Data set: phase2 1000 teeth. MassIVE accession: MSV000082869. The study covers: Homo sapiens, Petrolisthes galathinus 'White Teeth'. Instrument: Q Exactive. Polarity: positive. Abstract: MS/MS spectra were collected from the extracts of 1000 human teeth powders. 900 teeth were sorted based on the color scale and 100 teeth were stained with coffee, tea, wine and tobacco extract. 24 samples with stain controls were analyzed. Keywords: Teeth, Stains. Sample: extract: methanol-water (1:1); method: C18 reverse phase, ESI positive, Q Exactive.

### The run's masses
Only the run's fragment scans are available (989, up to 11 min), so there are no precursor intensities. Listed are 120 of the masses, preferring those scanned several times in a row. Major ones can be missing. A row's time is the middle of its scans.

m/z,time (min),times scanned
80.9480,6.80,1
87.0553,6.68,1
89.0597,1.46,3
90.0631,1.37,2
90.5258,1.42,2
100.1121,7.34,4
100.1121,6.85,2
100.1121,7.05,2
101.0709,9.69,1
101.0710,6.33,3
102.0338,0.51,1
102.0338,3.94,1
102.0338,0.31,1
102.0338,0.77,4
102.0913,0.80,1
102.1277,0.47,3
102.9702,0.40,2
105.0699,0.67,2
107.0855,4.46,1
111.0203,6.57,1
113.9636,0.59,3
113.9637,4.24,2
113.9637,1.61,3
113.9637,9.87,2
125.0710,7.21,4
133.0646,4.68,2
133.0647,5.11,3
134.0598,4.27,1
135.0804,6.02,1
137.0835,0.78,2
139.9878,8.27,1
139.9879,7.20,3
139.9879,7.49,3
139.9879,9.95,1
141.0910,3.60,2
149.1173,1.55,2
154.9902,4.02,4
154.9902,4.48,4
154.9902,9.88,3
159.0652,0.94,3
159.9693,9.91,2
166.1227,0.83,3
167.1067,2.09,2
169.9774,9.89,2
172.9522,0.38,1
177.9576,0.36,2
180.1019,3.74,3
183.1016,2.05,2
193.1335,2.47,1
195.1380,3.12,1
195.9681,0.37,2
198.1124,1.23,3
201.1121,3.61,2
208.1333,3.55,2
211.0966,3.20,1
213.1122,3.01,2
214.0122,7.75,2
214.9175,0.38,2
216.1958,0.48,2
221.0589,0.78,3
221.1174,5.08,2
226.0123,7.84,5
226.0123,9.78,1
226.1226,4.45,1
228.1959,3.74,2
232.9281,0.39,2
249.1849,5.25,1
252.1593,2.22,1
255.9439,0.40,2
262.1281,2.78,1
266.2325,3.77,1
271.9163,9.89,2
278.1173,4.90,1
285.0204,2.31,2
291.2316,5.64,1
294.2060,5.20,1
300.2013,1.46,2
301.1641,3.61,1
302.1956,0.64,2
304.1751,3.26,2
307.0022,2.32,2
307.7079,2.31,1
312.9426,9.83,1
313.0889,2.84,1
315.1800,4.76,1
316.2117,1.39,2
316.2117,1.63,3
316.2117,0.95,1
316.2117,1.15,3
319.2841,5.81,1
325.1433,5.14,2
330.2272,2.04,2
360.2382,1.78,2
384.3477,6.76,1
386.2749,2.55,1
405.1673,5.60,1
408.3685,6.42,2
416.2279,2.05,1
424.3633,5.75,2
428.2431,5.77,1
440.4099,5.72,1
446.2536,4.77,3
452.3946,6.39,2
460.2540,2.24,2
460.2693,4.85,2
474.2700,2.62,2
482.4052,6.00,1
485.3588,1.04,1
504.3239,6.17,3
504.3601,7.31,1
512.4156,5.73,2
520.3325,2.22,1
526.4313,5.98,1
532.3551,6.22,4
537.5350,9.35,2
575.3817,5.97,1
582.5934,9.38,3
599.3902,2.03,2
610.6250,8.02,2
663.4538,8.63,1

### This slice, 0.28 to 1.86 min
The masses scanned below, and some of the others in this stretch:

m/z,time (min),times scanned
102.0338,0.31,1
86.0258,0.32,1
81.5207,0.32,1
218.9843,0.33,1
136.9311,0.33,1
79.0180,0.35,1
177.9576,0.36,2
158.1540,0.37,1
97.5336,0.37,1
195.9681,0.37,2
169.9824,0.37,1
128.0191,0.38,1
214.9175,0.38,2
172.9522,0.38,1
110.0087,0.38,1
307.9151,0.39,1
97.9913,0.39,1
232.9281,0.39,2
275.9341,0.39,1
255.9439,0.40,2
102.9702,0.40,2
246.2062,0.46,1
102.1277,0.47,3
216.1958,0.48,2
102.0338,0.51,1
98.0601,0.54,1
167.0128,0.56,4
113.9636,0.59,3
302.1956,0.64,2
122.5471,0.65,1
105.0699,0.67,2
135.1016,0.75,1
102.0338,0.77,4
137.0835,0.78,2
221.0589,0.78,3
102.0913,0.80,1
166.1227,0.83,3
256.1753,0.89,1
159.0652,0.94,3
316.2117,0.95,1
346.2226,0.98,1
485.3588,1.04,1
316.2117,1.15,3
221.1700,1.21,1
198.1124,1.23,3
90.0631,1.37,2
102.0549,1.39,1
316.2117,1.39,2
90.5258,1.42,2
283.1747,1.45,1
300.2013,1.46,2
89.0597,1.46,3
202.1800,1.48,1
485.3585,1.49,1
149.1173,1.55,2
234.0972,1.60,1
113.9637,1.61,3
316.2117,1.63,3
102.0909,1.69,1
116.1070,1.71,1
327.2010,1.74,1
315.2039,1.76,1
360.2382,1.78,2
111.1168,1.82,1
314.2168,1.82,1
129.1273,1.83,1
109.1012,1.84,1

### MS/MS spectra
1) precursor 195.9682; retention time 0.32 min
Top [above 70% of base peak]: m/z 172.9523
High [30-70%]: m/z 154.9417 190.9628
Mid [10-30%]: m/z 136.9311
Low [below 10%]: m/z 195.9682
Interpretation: Reads as inorganic or metal-containing ion. Confidence 0.80.

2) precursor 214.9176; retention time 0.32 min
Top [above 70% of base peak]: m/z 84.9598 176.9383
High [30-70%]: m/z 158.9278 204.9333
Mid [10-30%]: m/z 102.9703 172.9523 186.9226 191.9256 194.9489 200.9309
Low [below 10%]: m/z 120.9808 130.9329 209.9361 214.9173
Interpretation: Reads as inorganic or metal-containing ion. Confidence 0.80.

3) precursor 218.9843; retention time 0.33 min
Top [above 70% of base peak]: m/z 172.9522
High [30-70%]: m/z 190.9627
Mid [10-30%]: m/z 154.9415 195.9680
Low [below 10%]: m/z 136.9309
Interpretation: Reads as inorganic or metal-containing ion. Confidence 0.80.

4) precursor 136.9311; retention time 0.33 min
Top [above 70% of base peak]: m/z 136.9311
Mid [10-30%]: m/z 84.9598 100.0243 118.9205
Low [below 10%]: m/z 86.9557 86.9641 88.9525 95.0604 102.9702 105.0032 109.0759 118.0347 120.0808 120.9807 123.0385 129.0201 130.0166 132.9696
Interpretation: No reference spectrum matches. Formula: undetermined. Precursor loses H2O to 118.9205.

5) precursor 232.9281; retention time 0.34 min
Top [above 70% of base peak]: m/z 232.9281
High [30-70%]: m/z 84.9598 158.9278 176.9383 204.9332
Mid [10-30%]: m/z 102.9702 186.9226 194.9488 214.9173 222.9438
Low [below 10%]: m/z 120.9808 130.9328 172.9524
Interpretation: Reads as inorganic or metal-containing ion. Confidence 0.80.

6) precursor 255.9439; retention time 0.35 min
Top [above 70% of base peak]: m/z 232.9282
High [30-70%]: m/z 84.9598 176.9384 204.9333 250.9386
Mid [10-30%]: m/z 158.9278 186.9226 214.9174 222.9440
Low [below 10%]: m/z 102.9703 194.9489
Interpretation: Reads as inorganic or metal-containing ion. Confidence 0.80.

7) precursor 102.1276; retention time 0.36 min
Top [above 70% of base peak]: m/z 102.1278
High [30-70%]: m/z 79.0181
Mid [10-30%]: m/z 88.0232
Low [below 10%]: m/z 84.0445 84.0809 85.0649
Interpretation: Best ion formula, uncertain: C6H16N+.

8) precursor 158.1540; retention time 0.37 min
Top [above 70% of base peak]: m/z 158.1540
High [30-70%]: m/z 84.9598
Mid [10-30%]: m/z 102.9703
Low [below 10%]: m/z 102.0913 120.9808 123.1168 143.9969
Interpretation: Best ion formula, uncertain: C9H20NO+. This scan alone may not settle the call.

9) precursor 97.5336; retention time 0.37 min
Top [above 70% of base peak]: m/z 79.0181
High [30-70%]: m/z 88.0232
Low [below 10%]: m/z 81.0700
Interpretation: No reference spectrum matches. Formula: undetermined.

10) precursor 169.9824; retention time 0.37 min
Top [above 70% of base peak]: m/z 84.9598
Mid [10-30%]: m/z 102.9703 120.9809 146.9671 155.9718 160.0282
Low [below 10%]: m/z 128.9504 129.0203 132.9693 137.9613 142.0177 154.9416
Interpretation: Reads as inorganic or metal-containing ion. Confidence 0.80.

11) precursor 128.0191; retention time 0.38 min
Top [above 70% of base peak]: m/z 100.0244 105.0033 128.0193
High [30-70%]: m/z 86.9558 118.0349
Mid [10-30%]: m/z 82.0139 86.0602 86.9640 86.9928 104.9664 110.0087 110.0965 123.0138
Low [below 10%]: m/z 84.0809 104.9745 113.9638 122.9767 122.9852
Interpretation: Probably not a sample metabolite as such: magnesium adduct ion, MgC3H6NO3+. Confidence 0.73.

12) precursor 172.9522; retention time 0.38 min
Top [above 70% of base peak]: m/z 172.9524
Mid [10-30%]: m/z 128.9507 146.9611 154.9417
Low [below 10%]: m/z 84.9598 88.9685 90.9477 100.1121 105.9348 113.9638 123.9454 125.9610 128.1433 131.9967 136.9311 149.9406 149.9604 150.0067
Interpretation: Reads as inorganic or metal-containing ion. Confidence 0.80.

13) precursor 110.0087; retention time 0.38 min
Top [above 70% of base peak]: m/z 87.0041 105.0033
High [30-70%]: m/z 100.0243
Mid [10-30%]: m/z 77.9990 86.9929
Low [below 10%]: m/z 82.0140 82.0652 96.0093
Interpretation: Probably not a sample metabolite as such: magnesium adduct ion, MgC3H4NO2+. Confidence 0.83.

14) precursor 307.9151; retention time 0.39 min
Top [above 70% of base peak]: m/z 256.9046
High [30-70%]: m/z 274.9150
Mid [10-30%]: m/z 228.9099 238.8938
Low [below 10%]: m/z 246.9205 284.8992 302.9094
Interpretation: Reads as inorganic or metal-containing ion. Confidence 0.80.

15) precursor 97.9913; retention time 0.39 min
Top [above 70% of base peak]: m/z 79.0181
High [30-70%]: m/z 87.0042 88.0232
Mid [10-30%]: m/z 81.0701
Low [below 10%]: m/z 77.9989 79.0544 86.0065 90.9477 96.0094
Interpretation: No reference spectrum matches. Formula: undetermined.

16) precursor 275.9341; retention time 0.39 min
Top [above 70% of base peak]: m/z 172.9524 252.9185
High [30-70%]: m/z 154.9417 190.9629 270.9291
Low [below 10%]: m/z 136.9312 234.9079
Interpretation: Reads as inorganic or metal-containing ion. This scan alone may not settle the call. Confidence 0.77.

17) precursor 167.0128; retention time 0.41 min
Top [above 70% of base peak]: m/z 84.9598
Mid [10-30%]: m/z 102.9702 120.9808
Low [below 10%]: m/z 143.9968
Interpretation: Reads as inorganic or metal-containing ion. Confidence 0.80.

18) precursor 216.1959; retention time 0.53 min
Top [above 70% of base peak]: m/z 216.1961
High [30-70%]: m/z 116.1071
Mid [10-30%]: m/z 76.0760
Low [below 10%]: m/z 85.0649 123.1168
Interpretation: The ion is C12H26NO2+. Confidence 1.00.

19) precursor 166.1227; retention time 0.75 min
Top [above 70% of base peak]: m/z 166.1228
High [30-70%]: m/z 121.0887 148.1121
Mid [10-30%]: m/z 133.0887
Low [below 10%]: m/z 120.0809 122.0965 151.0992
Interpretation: Assigned ions: 148.1121 C10H14N+, 122.0965 C8H12N+, 120.0809 C8H10N+. The ion is C10H16NO+. Confidence 1.00.

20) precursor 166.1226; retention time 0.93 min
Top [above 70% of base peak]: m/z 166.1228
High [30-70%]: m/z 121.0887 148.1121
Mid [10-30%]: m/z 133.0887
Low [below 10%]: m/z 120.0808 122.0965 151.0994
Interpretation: Assigned ions: 148.1121 C10H14N+, 122.0965 C8H12N+. The ion is C10H16NO+. Confidence 1.00.

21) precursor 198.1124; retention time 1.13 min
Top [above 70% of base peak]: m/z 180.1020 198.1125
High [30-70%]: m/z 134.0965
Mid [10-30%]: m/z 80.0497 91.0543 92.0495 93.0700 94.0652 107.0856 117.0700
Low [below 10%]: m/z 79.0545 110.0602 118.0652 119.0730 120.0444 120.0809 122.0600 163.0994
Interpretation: Likely formula C10H15NO3 ([M+H]+, ion C10H16NO3+). Confidence 1.00.

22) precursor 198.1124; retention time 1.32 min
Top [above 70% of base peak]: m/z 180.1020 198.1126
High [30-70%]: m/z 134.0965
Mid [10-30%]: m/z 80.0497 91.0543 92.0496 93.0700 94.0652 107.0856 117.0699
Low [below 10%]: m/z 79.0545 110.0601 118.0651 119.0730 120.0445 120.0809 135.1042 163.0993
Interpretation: Likely formula C10H15NO3 ([M+H]+, ion C10H16NO3+). Confidence 1.00.

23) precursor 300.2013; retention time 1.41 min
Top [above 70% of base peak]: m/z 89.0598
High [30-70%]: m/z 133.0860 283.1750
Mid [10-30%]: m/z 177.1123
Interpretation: Hexaethylene glycol, OCCOCCOCCOCCOCCOCCO; C12H26O7, [M+NH4]+. No standard was run. Confidence 0.95. Class: Organooxygen compounds.
Ranked candidates for C12H26O7 [M+NH4]+: Hexaethylene glycol, OCCOCCOCCOCCOCCOCCO (95%); something else (5%)

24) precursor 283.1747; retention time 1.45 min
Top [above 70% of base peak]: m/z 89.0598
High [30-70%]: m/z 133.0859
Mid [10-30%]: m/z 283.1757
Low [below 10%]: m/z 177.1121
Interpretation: Elutes with scan 23, and the two masses fit one molecule, C12H26O7, as [M+NH4]+ there and [M+H]+ here. Assigned ions: 177.1121 C8H17O4+, 133.0859 C6H13O3+, 89.0598 C4H9O2+. Neutral formula C12H26O7 ([M+H]+); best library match Hexaethylene glycol, SMILES OCCOCCOCCOCCOCCOCCO. Compound class: Organic oxygen compounds > Organooxygen compounds.

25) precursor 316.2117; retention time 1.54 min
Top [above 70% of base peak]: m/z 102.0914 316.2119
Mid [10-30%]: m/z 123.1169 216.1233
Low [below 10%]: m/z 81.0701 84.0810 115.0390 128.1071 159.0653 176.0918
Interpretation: Likely formula C16H29NO5 ([M+H]+, ion C16H30NO5+). Confidence 0.89. Class: Fatty Acyls.
Ranked candidates for C16H29NO5 [M+H]+: COC(=O)CCC(=O)OCCN1C(C)(C)CC(O)CC1(C)C (11%); CC1(C)CC(OC(=O)CCCC(=O)O)CC(C)(C)N1CCO (in silico) (3%); COC(=O)CCC(=O)OC1CC(C)(C)N(CCO)C(C)(C)C1 (in silico) (3%); something else (83%)

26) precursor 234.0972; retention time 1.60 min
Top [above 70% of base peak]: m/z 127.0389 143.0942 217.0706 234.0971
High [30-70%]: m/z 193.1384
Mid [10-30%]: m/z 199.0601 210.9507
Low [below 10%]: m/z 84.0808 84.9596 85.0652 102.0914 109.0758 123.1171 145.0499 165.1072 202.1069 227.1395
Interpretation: The ion is C9H16NO6+. Confidence 0.99.

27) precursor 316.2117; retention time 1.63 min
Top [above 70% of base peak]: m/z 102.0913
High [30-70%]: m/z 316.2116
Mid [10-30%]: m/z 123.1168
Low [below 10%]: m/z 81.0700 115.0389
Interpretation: Likely formula C16H29NO5 ([M+H]+, ion C16H30NO5+). Confidence 0.91. Class: Fatty Acyls.
Ranked candidates for C16H29NO5 [M+H]+: COC(=O)CCC(=O)OCCN1C(C)(C)CC(O)CC1(C)C (11%); CC1(C)CC(OC(=O)CCCC(=O)O)CC(C)(C)N1CCO (in silico) (3%); COC(=O)CCC(=O)OC1CC(C)(C)N(CCO)C(C)(C)C1 (in silico) (3%); something else (83%)

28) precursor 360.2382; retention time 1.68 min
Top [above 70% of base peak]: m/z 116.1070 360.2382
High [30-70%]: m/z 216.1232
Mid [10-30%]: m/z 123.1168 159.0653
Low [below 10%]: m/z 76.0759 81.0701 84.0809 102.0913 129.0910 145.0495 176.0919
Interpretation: The ion is C18H34NO6+. Confidence 0.97.

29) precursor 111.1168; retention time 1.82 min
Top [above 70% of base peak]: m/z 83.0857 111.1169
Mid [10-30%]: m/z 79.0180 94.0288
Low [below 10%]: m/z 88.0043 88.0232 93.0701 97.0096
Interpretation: The ion is C8H15+. Confidence 0.97.

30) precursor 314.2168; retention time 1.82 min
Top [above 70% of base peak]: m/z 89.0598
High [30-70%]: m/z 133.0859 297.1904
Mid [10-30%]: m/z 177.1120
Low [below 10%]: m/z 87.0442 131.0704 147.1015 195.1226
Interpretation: Peaks explained: 297.1904 C13H29O7+, 195.1226 C8H19O5+, 147.1015 C7H15O3+, 133.0859 C6H13O3+, 89.0598 C4H9O2+, 87.0442 C4H7O2+. Likely formula C13H28O7 ([M+NH4]+, ion C13H32NO7+). Confidence 1.00. Class: Organooxygen compounds.

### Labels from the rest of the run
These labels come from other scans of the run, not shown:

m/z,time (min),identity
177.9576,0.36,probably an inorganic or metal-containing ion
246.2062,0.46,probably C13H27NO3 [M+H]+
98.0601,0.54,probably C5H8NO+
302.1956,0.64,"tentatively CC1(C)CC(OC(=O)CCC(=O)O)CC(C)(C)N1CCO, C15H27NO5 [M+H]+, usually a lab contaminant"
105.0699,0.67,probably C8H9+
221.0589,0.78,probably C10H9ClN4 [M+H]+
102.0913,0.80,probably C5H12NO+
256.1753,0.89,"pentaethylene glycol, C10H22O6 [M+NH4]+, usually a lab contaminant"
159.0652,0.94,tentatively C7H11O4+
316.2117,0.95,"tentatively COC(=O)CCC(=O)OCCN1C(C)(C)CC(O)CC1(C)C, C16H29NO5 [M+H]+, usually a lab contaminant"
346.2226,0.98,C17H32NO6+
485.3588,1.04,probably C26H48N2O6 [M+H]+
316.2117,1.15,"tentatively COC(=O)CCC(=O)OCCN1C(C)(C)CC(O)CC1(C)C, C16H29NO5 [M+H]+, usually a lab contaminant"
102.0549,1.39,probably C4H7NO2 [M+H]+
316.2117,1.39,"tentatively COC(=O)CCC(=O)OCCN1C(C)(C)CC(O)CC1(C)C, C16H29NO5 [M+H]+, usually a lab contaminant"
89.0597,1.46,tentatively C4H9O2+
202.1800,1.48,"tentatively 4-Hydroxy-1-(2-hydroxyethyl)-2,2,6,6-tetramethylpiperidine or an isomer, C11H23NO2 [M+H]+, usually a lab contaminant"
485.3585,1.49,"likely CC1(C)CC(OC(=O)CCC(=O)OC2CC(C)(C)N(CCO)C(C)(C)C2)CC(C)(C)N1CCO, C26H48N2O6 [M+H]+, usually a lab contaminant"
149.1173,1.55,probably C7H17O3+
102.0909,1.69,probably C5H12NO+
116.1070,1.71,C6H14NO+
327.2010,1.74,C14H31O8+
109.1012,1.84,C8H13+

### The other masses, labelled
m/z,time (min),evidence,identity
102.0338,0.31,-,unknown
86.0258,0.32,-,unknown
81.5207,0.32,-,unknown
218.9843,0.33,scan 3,probably an inorganic or metal-containing ion
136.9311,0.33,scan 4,unknown
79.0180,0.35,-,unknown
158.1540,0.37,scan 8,tentatively C9H20NO+
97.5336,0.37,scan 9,unknown
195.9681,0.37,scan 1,probably an inorganic or metal-containing ion
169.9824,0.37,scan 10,probably an inorganic or metal-containing ion
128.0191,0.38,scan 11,probably a magnesium adduct ion
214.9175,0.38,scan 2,probably an inorganic or metal-containing ion
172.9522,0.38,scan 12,probably an inorganic or metal-containing ion
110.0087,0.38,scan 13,probably a magnesium adduct ion
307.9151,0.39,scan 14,probably an inorganic or metal-containing ion
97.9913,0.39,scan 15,unknown
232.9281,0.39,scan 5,probably an inorganic or metal-containing ion
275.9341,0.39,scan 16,probably an inorganic or metal-containing ion
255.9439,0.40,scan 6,probably an inorganic or metal-containing ion
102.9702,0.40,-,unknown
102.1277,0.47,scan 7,tentatively C6H16N+
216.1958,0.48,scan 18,C12H26NO2+
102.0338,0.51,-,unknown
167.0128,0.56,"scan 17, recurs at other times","probably an inorganic or metal-containing ion (perhaps background, or a peak's tail)"
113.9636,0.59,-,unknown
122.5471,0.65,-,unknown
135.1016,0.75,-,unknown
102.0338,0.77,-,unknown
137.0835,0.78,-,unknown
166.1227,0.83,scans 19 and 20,C10H16NO+
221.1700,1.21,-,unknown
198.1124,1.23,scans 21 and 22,probably C10H15NO3 [M+H]+
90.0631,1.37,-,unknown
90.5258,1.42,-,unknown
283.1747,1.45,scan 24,"putatively Hexaethylene glycol, C12H26O7 [M+H]+, usually a lab contaminant"
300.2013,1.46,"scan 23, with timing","probably [M+NH4]+ of the molecule that gives 283.1747 (putatively Hexaethylene glycol), usually a lab contaminant"
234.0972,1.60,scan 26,C9H16NO6+
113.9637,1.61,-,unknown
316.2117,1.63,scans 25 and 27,probably C16H29NO5 [M+H]+
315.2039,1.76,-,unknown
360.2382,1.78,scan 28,C18H34NO6+
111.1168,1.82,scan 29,C8H15+
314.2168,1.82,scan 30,probably C13H28O7 [M+NH4]+
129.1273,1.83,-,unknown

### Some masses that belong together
- At 1.45 min, 2 masses probably come from one molecule, putatively Hexaethylene glycol (C12H26O7), usually a lab contaminant: 283.1747 [M+H]+ and 300.2013 [M+NH4]+.